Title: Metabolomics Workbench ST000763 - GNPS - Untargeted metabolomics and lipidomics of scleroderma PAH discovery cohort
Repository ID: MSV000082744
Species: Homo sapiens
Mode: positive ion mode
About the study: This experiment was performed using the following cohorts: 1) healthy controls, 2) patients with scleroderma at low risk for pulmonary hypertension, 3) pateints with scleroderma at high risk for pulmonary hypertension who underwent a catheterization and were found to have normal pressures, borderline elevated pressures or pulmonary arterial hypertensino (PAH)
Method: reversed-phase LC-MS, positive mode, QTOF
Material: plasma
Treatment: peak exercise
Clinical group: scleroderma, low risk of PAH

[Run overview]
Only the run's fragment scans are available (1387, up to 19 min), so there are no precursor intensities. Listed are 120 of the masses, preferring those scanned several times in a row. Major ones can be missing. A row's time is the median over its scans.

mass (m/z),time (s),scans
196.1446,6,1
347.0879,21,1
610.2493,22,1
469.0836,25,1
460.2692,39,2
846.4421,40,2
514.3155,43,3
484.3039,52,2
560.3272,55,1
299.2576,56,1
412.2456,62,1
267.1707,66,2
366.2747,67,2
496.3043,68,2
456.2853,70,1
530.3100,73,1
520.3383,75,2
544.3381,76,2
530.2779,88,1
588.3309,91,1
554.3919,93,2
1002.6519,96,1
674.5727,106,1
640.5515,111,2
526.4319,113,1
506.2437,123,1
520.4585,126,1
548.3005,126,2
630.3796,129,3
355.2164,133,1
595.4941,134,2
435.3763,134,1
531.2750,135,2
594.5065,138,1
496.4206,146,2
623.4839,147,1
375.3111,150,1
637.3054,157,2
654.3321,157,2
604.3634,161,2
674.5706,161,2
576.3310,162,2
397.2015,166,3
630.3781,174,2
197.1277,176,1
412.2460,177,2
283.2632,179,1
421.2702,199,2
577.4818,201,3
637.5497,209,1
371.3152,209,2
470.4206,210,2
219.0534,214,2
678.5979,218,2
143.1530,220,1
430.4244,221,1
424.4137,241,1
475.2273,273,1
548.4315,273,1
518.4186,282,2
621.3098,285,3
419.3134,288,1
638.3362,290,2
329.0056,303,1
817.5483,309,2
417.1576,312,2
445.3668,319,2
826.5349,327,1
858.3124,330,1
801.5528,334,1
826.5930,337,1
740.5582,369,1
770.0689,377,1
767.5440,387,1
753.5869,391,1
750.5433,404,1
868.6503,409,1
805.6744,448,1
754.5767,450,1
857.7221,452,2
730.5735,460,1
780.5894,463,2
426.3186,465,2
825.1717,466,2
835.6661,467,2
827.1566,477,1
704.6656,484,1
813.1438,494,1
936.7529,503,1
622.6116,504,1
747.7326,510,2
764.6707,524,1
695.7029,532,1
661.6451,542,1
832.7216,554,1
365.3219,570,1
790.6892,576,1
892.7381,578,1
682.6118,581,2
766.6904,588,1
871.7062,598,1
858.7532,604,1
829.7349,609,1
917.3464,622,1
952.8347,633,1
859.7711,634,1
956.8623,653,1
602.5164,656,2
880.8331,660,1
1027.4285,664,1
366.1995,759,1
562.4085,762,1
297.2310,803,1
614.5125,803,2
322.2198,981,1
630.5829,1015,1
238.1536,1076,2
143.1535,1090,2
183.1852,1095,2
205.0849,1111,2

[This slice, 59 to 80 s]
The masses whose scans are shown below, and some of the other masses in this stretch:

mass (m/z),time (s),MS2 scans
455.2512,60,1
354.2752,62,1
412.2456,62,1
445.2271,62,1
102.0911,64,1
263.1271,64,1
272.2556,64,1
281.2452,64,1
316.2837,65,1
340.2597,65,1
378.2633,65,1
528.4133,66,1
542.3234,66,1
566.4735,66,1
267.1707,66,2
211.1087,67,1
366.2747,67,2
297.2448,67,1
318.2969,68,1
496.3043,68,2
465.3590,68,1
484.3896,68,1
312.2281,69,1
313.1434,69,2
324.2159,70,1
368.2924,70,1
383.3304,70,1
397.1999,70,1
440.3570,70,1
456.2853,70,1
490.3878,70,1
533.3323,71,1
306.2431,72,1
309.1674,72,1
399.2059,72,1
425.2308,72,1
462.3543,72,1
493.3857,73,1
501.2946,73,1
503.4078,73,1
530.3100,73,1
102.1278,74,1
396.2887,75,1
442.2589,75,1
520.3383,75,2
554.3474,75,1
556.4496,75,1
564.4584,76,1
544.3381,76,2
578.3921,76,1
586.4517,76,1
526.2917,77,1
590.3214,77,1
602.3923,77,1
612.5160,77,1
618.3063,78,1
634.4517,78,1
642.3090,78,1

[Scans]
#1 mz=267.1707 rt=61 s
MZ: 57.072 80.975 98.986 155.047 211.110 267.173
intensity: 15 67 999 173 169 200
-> Composition C12H28O4P+; not identified further. May be an in-source fragment.

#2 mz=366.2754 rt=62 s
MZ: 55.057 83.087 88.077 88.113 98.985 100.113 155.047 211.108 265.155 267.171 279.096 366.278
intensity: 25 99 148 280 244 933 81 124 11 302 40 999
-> Ion formula probably C18H41NO4P+. Confidence 0.69. Class: Organic phosphoric acids and derivatives.
Peak assignments:
- 83.087: C6H11+
- 88.077: C4H10NO+
- 88.113: C5H14N+
- 98.985: H4O4P+
- 100.113: C6H14N+
- 155.047: C4H12O4P+
- 211.108: C8H20O4P+
- 267.171: C12H28O4P+
- 366.278: C18H41NO4P+ precursor

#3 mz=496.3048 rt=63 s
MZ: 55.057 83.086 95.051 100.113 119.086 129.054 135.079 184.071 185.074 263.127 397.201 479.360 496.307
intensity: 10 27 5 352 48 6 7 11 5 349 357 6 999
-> Fragments with one fitting formula: 119.086 C9H11+, 100.113 C6H14N+, 83.086 C6H11+.

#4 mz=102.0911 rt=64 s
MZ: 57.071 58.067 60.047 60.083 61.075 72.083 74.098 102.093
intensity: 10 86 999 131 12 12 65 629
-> Ion formula probably C5H12NO+.

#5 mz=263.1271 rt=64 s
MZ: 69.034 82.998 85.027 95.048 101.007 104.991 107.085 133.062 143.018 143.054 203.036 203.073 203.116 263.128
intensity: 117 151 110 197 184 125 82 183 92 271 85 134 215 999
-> Composition C15H19O4+; not identified further. This scan alone may not settle the call.

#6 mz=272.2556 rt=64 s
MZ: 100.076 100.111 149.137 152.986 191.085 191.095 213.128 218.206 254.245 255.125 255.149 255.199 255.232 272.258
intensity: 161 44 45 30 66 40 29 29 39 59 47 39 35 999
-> Precursor loses H2O to 254.245.

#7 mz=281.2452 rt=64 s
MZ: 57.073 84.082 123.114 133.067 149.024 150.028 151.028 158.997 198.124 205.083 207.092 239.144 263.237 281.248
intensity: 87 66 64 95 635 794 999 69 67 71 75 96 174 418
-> Ion formula probably C18H33O2+. This scan alone may not settle the call. Much of the strong signal is not assigned to this ion.

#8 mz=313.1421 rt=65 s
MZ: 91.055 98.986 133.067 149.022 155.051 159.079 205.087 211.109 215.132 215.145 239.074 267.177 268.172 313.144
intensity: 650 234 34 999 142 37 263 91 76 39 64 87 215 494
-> Composition C19H21O4+; not identified further. This scan alone may not settle the call.

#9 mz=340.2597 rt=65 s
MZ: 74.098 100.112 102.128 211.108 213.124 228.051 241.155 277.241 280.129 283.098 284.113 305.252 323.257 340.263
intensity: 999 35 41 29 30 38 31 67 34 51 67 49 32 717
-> Fragments with one fitting formula: 74.098 C4H12N+. Ranked ion formulas (unconfirmed): C18H34N3O3+, score 0.21.

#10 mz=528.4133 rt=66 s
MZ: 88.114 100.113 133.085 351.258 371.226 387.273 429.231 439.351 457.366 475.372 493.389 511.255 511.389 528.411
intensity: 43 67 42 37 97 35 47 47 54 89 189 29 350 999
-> Composition C26H58NO9+; not identified further. This scan alone may not settle the call.

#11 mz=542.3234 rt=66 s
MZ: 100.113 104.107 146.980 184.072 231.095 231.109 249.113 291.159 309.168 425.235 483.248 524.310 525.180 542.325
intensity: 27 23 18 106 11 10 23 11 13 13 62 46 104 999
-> Composition C26H50NNaO7P+; not identified further. Confidence 0.92. Class: Glycerophospholipids. This ion alone may not settle the call.
Peak assignments:
- 100.113: C6H14N+
- 104.107: C5H14NO+
- 249.113: C14H17O4+
- 291.159: C17H23O4+
- 483.248: C23H41NaO7P+
- 524.310: C26H48NNaO6P+
- 542.325: C26H50NNaO7P+ precursor

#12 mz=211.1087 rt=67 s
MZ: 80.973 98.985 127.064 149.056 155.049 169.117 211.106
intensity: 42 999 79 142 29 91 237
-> [M+H]+ of C8H19O4P; a weak lead is Di-n-butyl phosphate, CCCCOP(=O)(O)OCCCC or something close to it. Confidence 0.55. Class: Organic phosphoric acids and derivatives. This scan alone may not settle the call.
Peak assignments:
- 80.973: H2O3P+
- 98.985: H4O4P+
Structure candidates for C8H19O4P [M+H]+, most likely first:
- 38% Di-n-butyl phosphate, CCCCOP(=O)(O)OCCCC
- 7% bis(2-methylpropyl) hydrogen phosphate, CC(C)COP(=O)(O)OCC(C)C
- 55% something else

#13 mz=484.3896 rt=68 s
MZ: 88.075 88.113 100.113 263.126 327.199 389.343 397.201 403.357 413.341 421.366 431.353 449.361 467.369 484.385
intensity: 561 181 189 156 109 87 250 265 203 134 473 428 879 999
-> Fragments with one fitting formula: 100.113 C6H14N+, 88.113 C5H14N+, 88.075 C4H10NO+.

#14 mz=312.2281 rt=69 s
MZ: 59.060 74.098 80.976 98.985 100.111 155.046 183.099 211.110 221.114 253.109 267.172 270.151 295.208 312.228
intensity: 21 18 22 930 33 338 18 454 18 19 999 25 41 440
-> Ion formula probably C14H35NO4P+. Confidence 0.72. Class: Organic phosphoric acids and derivatives.
Peak assignments:
- 98.985: H4O4P+
- 211.110: C8H20O4P+
- 267.172: C12H28O4P+
- 312.228: C14H35NO4P+ precursor
Structure candidates for C14H31O4P [M+NH4]+, most likely first:
- 11% dibutyl hexyl phosphate, CCCCCCOP(=O)(OCCCC)OCCCC
- 4% butyl ethyl octyl phosphate, CCCCCCCCOP(=O)(OCC)OCCCC
- 85% something else

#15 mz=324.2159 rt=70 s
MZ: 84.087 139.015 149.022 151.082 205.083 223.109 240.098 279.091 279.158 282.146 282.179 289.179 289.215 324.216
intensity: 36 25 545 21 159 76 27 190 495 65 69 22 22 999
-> Composition C18H30NO4+; not identified further. This scan alone may not settle the call.

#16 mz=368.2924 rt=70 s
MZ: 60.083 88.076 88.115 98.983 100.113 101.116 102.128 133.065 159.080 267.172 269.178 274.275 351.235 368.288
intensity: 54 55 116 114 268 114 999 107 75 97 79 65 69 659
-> Fragments with one fitting formula: 102.128 C6H16N+, 100.113 C6H14N+, 88.076 C4H10NO+. Ranked ion formulas (unconfirmed): C25H38NO+, score 0.18.

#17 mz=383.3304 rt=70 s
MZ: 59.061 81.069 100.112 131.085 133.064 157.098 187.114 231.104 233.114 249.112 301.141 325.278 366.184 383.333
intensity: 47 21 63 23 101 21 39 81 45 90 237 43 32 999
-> Fragments with one fitting formula: 100.112 C6H14N+, 59.061 C2H7N2+.

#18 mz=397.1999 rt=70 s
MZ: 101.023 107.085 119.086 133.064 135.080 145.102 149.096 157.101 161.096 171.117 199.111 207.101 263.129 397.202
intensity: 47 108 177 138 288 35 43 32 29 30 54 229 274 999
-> Ion formula probably C24H29O5+. Confidence 0.58.
Peak assignments:
- 101.023: C4H5O3+
- 107.085: C8H11+
- 119.086: C9H11+
- 133.064: C9H9O+
- 135.080: C9H11O+
- 145.102: C11H13+
- 149.096: C10H13O+
- 157.101: C12H13+
- 161.096: C11H13O+
- 171.117: C13H15+
- 199.111: C14H15O+
- 207.101: C12H15O3+
- 263.129: C15H19O4+
- 397.202: C24H29O5+ precursor
Structure candidates for C24H30O6 [M+H-H2O]+, most likely first:
- 10% Dimethyldibenzylidene sorbitol, Cc1ccc(C2OC3COC(c4ccc(C)c(C)c4)OC3C(C(O)CO)O2)cc1C
- 3% Cc1cc(C)cc(C2OC3COC(c4cc(C)cc(C)c4)OC3C(C(O)CO)O2)c1
- 87% something else

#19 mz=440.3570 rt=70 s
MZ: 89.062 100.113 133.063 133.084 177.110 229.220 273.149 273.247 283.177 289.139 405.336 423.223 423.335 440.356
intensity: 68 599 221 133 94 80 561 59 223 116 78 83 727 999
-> Ion formula probably C22H50NO7+. This scan alone may not settle the call.

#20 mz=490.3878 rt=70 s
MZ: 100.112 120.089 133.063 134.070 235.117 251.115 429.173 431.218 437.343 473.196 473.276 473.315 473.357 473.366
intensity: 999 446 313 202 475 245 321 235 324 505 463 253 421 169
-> Fragments with one fitting formula: 100.112 C6H14N+.

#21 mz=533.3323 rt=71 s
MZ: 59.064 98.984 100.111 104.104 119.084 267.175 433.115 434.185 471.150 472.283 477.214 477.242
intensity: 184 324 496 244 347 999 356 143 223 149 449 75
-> Ion formula probably C24H55O8P2+. This scan alone may not settle the call.

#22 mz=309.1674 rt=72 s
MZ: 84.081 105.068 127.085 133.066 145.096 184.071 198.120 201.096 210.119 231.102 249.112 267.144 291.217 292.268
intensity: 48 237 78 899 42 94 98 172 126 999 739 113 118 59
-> Ion formula probably C17H25O5+. This scan alone may not settle the call. Confidence 0.74.
Peak assignments:
- 133.066: C9H9O+
- 231.102: C14H15O3+
- 249.112: C14H17O4+

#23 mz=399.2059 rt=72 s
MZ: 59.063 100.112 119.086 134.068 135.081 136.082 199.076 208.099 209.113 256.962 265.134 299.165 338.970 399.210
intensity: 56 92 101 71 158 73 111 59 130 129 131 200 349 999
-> Fragments with one fitting formula: 119.086 C9H11+, 100.112 C6H14N+.

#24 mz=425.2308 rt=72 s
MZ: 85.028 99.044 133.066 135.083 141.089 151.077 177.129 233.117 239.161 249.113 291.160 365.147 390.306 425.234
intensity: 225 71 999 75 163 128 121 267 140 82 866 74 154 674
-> Ion formula probably C26H33O5+. This scan alone may not settle the call. Confidence 0.61.
Peak assignments:
- 85.028: C4H5O2+
- 99.044: C5H7O2+
- 133.066: C9H9O+
- 151.077: C9H11O2+
- 233.117: C14H17O3+
- 249.113: C14H17O4+
- 291.160: C17H23O4+
- 425.234: C26H33O5+ precursor

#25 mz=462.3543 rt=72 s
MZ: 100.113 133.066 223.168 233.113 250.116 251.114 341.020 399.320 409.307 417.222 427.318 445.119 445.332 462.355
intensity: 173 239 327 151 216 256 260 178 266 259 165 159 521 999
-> Ion formula probably C28H48NO4+. This scan alone may not settle the call.

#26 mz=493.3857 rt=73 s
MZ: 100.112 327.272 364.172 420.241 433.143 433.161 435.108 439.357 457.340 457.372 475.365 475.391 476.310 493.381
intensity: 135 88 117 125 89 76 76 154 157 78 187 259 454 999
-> Precursor loses 3 H2O to 439.357. Fragments with one fitting formula: 100.112 C6H14N+.

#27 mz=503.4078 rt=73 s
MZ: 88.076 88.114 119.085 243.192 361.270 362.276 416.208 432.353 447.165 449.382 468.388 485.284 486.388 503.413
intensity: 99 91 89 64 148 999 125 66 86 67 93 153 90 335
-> Fragments with one fitting formula: 119.085 C9H11+, 88.076 C4H10NO+.

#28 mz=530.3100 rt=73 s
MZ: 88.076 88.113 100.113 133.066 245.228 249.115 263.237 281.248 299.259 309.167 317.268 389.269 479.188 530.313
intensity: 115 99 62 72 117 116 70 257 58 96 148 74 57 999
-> Fragments with one fitting formula: 100.113 C6H14N+, 88.076 C4H10NO+.

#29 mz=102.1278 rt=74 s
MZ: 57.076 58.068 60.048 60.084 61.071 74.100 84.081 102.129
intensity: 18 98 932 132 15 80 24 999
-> Ion formula probably C6H16N+.

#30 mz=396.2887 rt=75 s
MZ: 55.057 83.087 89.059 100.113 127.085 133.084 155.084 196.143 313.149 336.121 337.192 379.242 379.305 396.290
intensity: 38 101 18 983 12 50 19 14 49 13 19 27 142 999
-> Fragments with one fitting formula: 100.113 C6H14N+. Ranked ion formulas (unconfirmed): C26H38NO2+, score 0.20; C19H43NO5P+, score 0.11.

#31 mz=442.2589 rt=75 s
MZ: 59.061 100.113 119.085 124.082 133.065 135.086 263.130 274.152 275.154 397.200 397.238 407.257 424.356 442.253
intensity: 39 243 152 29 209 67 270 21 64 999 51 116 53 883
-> Precursor loses C2H7N to 397.200. Fragments with one fitting formula: 100.113 C6H14N+.

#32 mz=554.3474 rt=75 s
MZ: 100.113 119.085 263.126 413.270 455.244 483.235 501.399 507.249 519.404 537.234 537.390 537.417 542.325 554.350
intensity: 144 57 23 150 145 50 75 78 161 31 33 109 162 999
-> Fragments with one fitting formula: 119.085 C9H11+, 100.113 C6H14N+.

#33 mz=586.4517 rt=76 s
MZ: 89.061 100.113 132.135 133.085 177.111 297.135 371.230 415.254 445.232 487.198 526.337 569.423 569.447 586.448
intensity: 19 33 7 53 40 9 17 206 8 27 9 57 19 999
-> Precursor loses NH3 to 569.423. Fragments with one fitting formula: 100.113 C6H14N+, 89.061 C4H9O2+.

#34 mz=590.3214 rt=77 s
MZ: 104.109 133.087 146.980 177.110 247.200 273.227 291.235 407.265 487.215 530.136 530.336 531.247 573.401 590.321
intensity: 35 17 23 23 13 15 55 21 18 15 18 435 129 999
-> Likely the lipid LPC 22:6 (C30H50NO7P, [M+Na]+). Confidence 0.73.
Peak assignments:
- 531.247: C27H41NaO7P+
- 590.321: C30H50NNaO7P+ precursor

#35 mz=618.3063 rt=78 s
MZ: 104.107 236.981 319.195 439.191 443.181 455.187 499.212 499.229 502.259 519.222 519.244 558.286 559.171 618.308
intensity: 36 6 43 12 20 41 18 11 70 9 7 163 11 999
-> Precursor loses C2H4O2 to 558.286. Fragments with one fitting formula: 104.107 C5H14NO+. Often a marker: 104.107 (choline); isomers are possible.

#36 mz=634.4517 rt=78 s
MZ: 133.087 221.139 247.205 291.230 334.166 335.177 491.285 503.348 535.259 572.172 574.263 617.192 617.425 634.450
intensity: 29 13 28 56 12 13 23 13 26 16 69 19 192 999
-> [M+NH4]+ of C33H60O10; best candidate, uncertain: Nonoxynol-9, CCCCCCCCCc1ccc(OCCOCCOCCOCCOCCOCCOCCOCCOCCO)cc1. Confidence 0.60. Class: Phenol ethers.
Peak assignments:
- 133.087: C6H13O3+
- 221.139: C10H21O5+
- 247.205: C17H27O+
- 291.230: C19H31O2+
- 334.166: C18H24NO5+
- 491.285: C24H43O10+
- 617.425: C33H61O10+
- 634.450: C33H64NO10+ precursor
Structure candidates for C33H60O10 [M+NH4]+, most likely first:
- 60% Nonoxynol-9, CCCCCCCCCc1ccc(OCCOCCOCCOCCOCCOCCOCCOCCOCCO)cc1
- 7% CCC(C)CCC(CC)c1ccc(OCCOCCOCCOCCOCCOCCOCCOCCOCCO)cc1
- 6% CCC(C)CC(C)(CC)c1ccc(OCCOCCOCCOCCOCCOCCOCCOCCOCCO)cc1
- 4% CCCCCCC(C)(C)c1ccc(OCCOCCOCCOCCOCCOCCOCCOCCOCCO)cc1
- 23% something else

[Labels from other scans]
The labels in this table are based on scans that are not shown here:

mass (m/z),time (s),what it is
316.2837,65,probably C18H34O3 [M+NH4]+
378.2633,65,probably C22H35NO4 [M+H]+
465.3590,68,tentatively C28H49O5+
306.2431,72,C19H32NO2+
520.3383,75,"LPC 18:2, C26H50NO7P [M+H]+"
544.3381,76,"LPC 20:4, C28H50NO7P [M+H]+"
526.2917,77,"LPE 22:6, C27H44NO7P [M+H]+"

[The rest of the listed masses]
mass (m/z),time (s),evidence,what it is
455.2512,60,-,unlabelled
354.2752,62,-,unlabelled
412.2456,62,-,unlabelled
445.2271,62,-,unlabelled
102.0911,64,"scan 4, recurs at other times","tentatively C5H12NO+ (perhaps background, or a peak's tail)"
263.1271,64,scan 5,probably C15H19O4+
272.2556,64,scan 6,unlabelled
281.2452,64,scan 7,tentatively C18H33O2+ (the spectrum may be mixed)
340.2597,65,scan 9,unlabelled
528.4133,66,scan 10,probably C26H58NO9+
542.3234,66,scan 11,probably C26H50NNaO7P+
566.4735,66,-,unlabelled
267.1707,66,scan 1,probably C12H28O4P+
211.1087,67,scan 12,"tentatively Di-n-butyl phosphate or an isomer, C8H19O4P [M+H]+, usually a lab contaminant"
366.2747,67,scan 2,tentatively C18H41NO4P+
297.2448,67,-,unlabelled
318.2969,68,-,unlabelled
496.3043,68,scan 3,unlabelled
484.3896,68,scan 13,unlabelled
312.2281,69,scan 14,tentatively C14H35NO4P+
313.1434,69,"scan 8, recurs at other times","probably C19H21O4+ (perhaps background, or a peak's tail)"
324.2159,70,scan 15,probably C18H30NO4+
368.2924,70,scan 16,unlabelled
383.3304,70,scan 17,unlabelled
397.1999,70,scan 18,tentatively C24H29O5+
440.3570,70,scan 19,tentatively C22H50NO7+
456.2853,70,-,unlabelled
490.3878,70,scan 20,unlabelled
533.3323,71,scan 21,tentatively C24H55O8P2+
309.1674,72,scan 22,tentatively C17H25O5+
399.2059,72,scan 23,unlabelled
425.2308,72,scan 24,tentatively C26H33O5+
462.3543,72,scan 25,tentatively C28H48NO4+
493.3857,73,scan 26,unlabelled
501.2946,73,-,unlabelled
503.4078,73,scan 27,unlabelled
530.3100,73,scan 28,unlabelled
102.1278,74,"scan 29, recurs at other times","tentatively C6H16N+ (perhaps background, or a peak's tail)"
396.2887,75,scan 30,unlabelled
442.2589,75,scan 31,unlabelled
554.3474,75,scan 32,unlabelled
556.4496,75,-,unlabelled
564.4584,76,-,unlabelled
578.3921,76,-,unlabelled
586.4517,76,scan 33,unlabelled
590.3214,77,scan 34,"likely LPC 22:6, C30H50NO7P [M+Na]+"
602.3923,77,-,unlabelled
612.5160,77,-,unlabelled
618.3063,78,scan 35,unlabelled
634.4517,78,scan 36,"tentatively Nonoxynol-9, C33H60O10 [M+NH4]+, usually a lab contaminant"
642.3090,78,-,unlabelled